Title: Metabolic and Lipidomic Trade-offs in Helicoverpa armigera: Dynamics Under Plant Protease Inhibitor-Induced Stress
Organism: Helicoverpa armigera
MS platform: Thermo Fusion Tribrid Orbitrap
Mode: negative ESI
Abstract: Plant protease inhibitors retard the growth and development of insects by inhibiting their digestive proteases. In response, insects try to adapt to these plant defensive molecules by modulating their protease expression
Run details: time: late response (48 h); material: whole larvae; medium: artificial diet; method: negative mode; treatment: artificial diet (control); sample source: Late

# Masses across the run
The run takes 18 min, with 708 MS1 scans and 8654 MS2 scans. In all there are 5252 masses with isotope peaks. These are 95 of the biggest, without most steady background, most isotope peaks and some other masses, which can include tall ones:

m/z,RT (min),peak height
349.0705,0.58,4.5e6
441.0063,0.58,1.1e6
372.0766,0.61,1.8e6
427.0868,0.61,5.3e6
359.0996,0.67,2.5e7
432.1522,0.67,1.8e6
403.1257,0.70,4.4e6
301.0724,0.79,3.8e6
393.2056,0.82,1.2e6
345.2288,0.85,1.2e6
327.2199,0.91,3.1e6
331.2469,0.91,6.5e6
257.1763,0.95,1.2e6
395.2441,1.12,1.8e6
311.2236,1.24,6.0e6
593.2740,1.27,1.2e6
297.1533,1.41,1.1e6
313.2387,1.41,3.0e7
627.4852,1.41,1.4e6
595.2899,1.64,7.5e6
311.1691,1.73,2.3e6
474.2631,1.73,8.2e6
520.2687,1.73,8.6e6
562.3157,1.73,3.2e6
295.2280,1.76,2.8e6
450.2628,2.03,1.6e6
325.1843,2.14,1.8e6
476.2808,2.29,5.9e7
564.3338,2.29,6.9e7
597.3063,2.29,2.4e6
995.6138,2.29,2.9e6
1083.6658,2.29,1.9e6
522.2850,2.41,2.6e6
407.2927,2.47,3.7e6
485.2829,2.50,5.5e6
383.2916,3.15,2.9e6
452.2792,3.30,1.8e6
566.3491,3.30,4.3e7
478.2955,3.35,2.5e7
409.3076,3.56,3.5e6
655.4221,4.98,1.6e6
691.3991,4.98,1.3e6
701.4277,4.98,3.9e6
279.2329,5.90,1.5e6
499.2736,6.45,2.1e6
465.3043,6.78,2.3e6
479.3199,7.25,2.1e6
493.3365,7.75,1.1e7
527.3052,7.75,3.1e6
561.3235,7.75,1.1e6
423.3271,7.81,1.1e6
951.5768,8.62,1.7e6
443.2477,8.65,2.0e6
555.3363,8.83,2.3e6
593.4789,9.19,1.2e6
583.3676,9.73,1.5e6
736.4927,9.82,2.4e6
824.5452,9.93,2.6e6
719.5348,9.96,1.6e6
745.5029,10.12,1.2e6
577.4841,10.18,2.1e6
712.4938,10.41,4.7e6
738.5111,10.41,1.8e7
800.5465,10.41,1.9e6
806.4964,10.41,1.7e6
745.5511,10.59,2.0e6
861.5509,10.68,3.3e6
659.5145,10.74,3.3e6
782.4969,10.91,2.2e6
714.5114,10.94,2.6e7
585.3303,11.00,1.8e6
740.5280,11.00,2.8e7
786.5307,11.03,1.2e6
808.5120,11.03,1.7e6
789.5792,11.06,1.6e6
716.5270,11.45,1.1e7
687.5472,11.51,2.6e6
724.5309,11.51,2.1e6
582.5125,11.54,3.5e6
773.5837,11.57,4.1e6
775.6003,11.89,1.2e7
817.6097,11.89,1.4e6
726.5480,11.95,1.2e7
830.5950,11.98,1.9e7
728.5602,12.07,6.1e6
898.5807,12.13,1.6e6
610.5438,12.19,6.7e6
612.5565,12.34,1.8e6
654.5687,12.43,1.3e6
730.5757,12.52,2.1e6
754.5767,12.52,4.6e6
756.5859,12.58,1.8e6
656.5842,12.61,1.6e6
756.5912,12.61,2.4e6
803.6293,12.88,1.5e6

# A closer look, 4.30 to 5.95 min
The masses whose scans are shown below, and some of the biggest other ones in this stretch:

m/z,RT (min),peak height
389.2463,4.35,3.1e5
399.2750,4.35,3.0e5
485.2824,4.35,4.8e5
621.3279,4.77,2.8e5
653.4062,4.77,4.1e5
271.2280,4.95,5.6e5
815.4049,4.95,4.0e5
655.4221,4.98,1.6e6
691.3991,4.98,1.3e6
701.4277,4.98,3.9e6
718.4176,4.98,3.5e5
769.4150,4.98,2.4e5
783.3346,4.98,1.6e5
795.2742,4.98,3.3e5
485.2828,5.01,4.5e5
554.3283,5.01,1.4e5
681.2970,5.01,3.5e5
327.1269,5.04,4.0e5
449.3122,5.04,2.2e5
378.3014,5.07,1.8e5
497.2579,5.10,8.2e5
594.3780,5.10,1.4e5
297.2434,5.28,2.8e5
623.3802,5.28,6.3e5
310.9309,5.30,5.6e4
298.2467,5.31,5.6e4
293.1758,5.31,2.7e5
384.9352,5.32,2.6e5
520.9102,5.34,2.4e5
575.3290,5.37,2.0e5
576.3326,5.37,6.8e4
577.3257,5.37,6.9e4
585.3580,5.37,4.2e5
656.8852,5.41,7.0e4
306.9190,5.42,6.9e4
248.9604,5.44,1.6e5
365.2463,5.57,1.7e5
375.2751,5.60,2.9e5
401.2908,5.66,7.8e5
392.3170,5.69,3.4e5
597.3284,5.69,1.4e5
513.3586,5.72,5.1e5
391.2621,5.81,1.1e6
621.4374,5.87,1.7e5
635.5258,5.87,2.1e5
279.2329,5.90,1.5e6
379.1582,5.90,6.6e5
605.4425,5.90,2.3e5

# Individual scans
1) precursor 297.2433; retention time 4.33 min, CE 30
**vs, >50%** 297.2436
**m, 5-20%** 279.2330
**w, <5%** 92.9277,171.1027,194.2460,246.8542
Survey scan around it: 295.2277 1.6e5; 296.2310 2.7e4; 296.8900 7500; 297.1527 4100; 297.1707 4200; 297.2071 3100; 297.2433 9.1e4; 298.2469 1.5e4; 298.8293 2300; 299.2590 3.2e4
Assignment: The ion is C18H33O3-. (p = 1.00). Class: Fatty Acyls.
Assigned peaks: 171.1027 C9H15O3- (C9H18 lost); 279.2330 C18H31O2- (H2O lost); 297.2436 C18H33O3- precursor

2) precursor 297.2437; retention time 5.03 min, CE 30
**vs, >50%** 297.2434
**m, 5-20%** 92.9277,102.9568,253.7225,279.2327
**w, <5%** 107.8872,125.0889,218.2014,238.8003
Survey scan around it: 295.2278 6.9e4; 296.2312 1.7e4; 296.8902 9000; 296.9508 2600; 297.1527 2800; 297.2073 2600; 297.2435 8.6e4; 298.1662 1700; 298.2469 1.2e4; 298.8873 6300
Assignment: Best ion formula, uncertain: C18H33O3-. Possibly formed in the source.

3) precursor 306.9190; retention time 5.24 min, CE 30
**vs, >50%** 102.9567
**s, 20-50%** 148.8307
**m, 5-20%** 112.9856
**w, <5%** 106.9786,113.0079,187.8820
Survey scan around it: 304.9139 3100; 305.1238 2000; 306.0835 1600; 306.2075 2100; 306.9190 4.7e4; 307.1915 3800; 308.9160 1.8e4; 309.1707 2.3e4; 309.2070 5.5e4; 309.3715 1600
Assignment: Likely inorganic or metal-containing ion. (p = 0.80)

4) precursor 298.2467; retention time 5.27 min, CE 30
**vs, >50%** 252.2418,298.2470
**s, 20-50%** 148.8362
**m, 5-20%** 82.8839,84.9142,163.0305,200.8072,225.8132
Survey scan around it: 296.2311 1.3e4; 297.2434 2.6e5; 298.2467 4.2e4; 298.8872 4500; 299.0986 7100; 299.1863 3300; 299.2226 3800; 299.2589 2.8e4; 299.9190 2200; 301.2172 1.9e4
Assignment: The ion is C18H33O3-. The selected precursor is its M+1 isotope peak.

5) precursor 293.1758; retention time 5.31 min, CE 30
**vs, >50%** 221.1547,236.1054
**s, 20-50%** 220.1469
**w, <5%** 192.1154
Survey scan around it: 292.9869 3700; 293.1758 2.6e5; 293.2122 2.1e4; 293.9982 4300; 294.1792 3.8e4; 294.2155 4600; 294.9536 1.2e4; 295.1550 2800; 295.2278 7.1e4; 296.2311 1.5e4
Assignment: Formula candidates: C17H25O4- 0.88. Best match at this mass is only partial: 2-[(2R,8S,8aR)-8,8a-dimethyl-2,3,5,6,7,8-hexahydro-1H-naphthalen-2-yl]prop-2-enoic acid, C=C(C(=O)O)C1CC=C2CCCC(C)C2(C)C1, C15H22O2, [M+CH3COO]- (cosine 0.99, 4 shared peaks).

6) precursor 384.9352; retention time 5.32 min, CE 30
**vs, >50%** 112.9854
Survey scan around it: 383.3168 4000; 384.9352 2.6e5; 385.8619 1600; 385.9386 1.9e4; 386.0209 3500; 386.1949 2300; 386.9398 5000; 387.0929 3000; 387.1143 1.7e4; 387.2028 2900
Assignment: Likely salt cluster ion: C6O6F9Na2-. (p = 0.96)

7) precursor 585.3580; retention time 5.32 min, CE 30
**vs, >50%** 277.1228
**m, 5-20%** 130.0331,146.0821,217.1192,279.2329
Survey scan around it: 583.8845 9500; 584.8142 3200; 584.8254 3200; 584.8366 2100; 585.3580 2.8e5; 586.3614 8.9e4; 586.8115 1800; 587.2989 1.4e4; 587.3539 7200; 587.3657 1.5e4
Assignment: Best ion formula, uncertain: C30H53N2O7S-. (p = 0.63).
Assigned peaks: 130.0331 C5H8NOS-; 146.0821 C6H12NO3-; 217.1192 C9H17N2O4-; 279.2329 C18H31O2-

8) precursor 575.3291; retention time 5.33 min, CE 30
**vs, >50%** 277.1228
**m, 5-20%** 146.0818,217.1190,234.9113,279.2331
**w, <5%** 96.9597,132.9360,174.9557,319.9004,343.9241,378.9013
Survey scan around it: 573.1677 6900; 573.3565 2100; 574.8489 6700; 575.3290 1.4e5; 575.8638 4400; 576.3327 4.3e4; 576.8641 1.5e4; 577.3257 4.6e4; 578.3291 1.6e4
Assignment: Likely formula C29H52N2O5S ([M+Cl]-, ion C29H52ClN2O5S-). (p = 0.74).
Candidates for C29H52N2O5S [M+Cl]-, with the chance of each: CCCCCC=CCC=CCCCCCCCC(=O)SCCNC(=O)CCNC(=O)C(O)C(C)(C)CO (in silico): 0.22; something else: 0.78
Assigned peaks: 96.9597 HO4S-; 146.0818 C6H12NO3-; 174.9557 C4ClN2O4-; 217.1190 C9H17N2O4-; 279.2331 C18H31O2-

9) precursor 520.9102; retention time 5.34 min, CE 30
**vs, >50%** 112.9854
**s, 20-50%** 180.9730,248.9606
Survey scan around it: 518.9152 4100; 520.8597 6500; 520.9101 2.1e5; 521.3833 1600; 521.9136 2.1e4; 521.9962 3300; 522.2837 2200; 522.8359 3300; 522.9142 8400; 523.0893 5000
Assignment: Likely inorganic or metal-containing ion. (p = 0.80)

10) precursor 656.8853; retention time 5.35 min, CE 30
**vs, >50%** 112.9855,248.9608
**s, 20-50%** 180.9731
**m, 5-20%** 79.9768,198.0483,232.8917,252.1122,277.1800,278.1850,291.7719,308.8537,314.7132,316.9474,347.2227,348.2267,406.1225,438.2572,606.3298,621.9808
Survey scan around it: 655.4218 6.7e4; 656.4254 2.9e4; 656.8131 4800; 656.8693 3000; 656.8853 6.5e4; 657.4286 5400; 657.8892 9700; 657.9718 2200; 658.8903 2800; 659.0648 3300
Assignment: Likely salt cluster ion: C10H10O20Na9-. (p = 0.64)

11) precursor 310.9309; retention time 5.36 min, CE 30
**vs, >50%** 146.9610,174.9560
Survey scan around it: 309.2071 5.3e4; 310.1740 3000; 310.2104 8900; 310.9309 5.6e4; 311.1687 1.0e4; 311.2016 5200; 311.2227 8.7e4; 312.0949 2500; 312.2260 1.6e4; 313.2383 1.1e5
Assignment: Likely inorganic or metal-containing ion. (p = 0.80) The spectrum may be mixed.

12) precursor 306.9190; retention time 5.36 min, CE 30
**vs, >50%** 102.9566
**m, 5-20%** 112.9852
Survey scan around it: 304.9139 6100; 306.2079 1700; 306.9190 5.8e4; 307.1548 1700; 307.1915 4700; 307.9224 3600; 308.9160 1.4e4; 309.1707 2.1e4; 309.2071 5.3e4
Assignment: Likely inorganic or metal-containing ion. (p = 0.65)

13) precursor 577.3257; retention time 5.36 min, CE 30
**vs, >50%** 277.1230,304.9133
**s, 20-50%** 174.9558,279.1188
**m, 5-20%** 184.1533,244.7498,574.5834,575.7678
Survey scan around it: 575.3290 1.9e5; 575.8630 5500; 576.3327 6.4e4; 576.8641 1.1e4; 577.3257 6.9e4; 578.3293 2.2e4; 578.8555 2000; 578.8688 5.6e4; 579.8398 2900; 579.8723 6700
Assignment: Best ion formula, uncertain: C29H52ClN2O5S-. The selected precursor is its M+2 isotope peak. (p = 0.68)

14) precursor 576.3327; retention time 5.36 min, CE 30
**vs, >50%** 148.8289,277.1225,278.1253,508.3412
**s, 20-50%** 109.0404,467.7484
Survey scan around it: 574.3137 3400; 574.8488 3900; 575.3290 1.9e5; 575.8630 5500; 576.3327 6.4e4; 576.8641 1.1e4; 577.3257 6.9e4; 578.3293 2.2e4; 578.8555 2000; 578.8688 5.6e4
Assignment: Best ion formula, uncertain: C29H52ClN2O5S-. The selected precursor is its M+1 isotope peak.

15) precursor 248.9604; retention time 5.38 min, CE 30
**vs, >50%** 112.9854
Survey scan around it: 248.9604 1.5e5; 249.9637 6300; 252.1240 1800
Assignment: Likely inorganic or metal-containing ion. (p = 0.65)

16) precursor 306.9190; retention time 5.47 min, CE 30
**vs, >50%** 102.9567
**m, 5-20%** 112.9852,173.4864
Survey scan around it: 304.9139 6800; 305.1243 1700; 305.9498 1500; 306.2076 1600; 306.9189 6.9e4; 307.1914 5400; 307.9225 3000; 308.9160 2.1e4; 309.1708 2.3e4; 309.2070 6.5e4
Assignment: Likely salt cluster ion: C4H4O8ClNa4-. This scan alone may not settle the call. (p = 0.95)

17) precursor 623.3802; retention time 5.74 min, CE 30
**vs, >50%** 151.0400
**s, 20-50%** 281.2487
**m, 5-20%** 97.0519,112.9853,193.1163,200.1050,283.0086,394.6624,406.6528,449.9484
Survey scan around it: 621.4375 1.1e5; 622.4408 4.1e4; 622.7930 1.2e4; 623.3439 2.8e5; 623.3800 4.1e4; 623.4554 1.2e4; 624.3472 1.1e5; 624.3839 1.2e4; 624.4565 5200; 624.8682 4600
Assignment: Best ion formula, uncertain: C34H55O10-. This scan alone may not settle the call. (p = 0.69) The spectrum may be mixed.
Assigned peaks: 151.0400 C8H7O3-; 281.2487 C18H33O2-; 283.0086 C11H7O9-

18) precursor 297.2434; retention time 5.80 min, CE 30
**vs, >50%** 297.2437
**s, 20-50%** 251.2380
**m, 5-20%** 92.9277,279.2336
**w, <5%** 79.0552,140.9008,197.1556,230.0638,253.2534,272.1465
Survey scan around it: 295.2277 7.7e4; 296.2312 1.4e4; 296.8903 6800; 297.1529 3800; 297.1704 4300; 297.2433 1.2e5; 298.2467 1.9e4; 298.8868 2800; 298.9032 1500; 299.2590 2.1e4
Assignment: The ion is C18H33O3-. (p = 1.00).
Assigned peaks: 79.0552 C6H7-; 197.1556 C12H21O2- (C6H12O lost); 251.2380 C17H31O- (CH2O2 lost); 253.2534 C17H33O- (CO2 lost); 279.2336 C18H31O2- (H2O lost); 297.2437 C18H33O3- precursor

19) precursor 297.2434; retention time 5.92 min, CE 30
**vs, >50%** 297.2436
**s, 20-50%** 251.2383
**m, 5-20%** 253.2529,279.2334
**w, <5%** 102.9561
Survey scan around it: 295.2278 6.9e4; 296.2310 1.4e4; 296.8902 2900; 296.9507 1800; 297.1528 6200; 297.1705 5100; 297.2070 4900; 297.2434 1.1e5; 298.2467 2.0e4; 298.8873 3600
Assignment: The ion is C18H33O3-. (p = 1.00). Class: Fatty Acyls.
Assigned peaks: 251.2383 C17H31O- (CH2O2 lost); 253.2529 C17H33O- (CO2 lost); 279.2334 C18H31O2- (H2O lost); 297.2436 C18H33O3- precursor

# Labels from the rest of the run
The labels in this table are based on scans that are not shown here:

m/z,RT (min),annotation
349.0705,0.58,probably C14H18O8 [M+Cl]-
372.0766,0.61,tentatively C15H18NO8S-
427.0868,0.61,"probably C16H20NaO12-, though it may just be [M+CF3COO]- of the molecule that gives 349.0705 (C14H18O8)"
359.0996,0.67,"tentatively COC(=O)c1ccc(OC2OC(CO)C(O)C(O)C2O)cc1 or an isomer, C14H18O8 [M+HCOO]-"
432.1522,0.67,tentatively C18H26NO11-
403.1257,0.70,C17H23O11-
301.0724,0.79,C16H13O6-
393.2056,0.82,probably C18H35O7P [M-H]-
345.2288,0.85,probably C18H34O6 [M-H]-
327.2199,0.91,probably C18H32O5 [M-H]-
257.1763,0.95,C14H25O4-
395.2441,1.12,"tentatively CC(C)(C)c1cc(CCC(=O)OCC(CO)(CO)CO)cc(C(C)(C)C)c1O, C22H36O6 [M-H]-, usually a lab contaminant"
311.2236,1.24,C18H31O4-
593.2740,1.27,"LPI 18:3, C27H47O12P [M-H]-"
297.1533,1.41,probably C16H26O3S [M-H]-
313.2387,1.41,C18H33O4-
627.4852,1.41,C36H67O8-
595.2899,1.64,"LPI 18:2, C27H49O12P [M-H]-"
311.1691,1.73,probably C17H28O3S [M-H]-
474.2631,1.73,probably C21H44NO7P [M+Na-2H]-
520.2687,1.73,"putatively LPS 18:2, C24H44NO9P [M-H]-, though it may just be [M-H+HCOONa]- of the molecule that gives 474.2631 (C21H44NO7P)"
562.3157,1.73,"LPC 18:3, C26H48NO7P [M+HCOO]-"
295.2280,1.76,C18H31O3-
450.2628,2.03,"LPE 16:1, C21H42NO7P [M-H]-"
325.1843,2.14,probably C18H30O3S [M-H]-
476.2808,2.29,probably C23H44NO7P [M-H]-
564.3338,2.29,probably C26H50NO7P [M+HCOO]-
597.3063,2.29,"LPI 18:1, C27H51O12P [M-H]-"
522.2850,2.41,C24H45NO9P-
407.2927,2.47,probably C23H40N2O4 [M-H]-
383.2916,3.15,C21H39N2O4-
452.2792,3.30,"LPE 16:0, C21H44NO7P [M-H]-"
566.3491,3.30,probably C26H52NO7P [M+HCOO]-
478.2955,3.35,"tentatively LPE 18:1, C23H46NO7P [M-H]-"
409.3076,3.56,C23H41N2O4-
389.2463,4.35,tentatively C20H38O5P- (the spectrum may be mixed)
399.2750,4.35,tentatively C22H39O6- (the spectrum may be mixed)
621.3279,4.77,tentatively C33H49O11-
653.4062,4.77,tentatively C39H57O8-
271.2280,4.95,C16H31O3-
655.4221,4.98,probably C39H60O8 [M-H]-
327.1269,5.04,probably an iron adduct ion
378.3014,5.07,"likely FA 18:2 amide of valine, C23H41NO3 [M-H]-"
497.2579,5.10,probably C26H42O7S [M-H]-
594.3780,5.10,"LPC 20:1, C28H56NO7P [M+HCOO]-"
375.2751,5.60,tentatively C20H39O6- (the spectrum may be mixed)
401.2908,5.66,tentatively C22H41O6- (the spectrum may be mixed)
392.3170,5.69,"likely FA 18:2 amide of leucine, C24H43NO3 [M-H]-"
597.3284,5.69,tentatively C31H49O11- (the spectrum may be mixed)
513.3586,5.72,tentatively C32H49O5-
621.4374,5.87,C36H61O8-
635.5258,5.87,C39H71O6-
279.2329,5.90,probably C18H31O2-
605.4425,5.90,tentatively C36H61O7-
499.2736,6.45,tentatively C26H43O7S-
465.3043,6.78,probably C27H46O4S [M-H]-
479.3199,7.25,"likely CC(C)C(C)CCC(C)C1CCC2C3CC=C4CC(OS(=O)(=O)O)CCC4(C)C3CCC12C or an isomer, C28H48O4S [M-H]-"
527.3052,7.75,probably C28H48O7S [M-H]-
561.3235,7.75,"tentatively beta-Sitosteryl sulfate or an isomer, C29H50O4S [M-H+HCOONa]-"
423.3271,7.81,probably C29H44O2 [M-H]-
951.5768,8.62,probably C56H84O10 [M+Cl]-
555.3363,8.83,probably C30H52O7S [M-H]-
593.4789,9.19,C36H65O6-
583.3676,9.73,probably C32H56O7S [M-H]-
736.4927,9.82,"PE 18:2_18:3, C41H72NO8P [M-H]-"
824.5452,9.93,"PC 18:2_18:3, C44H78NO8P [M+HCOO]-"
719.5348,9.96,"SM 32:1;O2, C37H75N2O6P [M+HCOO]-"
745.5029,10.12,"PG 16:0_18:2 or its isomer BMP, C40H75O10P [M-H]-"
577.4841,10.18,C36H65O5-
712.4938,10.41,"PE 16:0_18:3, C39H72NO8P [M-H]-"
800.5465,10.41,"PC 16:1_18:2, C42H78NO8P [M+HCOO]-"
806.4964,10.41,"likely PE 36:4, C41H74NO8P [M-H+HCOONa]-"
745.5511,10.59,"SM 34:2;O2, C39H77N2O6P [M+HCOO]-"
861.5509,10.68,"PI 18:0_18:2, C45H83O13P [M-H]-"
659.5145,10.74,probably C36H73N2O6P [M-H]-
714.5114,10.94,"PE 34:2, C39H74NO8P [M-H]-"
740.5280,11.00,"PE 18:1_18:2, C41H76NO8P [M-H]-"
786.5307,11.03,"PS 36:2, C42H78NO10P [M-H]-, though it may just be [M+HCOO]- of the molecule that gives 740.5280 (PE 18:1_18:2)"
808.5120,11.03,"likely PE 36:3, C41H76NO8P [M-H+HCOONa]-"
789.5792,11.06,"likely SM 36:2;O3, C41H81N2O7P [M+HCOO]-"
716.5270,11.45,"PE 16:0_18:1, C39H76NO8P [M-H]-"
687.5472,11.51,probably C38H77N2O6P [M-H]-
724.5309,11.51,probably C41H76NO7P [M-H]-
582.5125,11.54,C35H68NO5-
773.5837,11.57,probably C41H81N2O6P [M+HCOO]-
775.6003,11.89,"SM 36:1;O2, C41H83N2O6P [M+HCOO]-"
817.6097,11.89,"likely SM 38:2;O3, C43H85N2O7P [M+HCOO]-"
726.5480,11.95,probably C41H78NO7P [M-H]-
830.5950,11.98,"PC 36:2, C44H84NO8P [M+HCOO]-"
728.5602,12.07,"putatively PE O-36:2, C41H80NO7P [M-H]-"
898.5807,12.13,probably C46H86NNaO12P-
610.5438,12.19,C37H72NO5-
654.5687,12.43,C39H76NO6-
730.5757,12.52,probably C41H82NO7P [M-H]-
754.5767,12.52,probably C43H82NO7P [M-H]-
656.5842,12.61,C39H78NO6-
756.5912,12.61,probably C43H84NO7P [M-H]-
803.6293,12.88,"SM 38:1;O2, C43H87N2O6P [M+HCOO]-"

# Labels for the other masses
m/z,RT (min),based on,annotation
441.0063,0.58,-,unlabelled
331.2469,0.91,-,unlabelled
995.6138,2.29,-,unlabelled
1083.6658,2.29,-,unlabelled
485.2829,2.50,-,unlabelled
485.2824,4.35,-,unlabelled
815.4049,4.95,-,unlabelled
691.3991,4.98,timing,probably [M+Cl]- of the molecule that gives 655.4221 (C39H60O8)
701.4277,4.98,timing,probably [M+HCOO]- of the molecule that gives 655.4221 (C39H60O8)
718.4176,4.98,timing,probably [M+NO3]- of the molecule that gives 655.4221 (C39H60O8)
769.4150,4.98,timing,probably [M+CF3COO]- of the molecule that gives 655.4221 (C39H60O8)
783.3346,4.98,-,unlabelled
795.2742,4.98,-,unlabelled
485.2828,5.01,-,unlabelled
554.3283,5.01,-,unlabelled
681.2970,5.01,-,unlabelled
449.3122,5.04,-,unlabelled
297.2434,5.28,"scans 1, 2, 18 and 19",C18H33O3-
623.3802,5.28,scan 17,tentatively C34H55O10- (the spectrum may be mixed)
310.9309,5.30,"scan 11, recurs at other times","probably an inorganic or metal-containing ion (perhaps background, or a peak's tail)"
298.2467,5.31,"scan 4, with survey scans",probably an isotope peak of 297.2434
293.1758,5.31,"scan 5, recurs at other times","unlabelled (perhaps background, or a peak's tail)"
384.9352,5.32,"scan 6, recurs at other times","probably a salt cluster ion (perhaps background, or a peak's tail)"
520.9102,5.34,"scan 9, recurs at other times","probably an inorganic or metal-containing ion (perhaps background, or a peak's tail)"
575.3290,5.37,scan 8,probably C29H52N2O5S [M+Cl]-
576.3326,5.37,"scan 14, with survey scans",probably an isotope peak of 575.3290
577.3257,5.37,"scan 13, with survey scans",probably an isotope peak of 575.3290
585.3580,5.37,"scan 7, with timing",probably [M+HCOO]- of the molecule that gives 575.3290 (C29H52N2O5S)
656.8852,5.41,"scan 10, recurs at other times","probably a salt cluster ion (perhaps background, or a peak's tail)"
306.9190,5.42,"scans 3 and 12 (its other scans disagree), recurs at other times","probably an inorganic or metal-containing ion (perhaps background, or a peak's tail)"
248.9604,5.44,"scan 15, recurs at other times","probably an inorganic or metal-containing ion (perhaps background, or a peak's tail)"
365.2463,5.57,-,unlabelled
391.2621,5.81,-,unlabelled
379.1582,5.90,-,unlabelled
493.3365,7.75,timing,probably [M-H]- of the molecule that gives 561.3235 (tentatively beta-Sitosteryl sulfate or an isomer)
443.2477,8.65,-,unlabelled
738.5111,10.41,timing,probably [M-H]- of the molecule that gives 806.4964 (likely PE 36:4)
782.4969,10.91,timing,probably [M-H+HCOONa]- of the molecule that gives 714.5114 (PE 34:2)
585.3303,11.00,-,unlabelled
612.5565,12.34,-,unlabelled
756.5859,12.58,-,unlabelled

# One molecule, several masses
- At 4.98 min, 5 masses probably come from one molecule, C39H60O8: 655.4221 [M-H]-, 701.4277 [M+HCOO]-, 691.3991 [M+Cl]-, 718.4176 [M+NO3]- and 769.4150 [M+CF3COO]-.
- At 5.37 min, 2 masses probably come from one molecule, C29H52N2O5S: 575.3290 [M+Cl]- and 585.3580 [M+HCOO]-.
- At 7.75 min, 2 masses probably come from one molecule, tentatively beta-Sitosteryl sulfate or an isomer (C29H50O4S): 561.3235 [M-H+HCOONa]- and 493.3365 [M-H]-.
- At 10.41 min, 2 masses probably come from one molecule, likely PE 36:4 (C41H74NO8P): 806.4964 [M-H+HCOONa]- and 738.5111 [M-H]-.
- At 10.94 min, 2 masses probably come from one molecule, PE 34:2 (C39H74NO8P): 714.5114 [M-H]- and 782.4969 [M-H+HCOONa]-.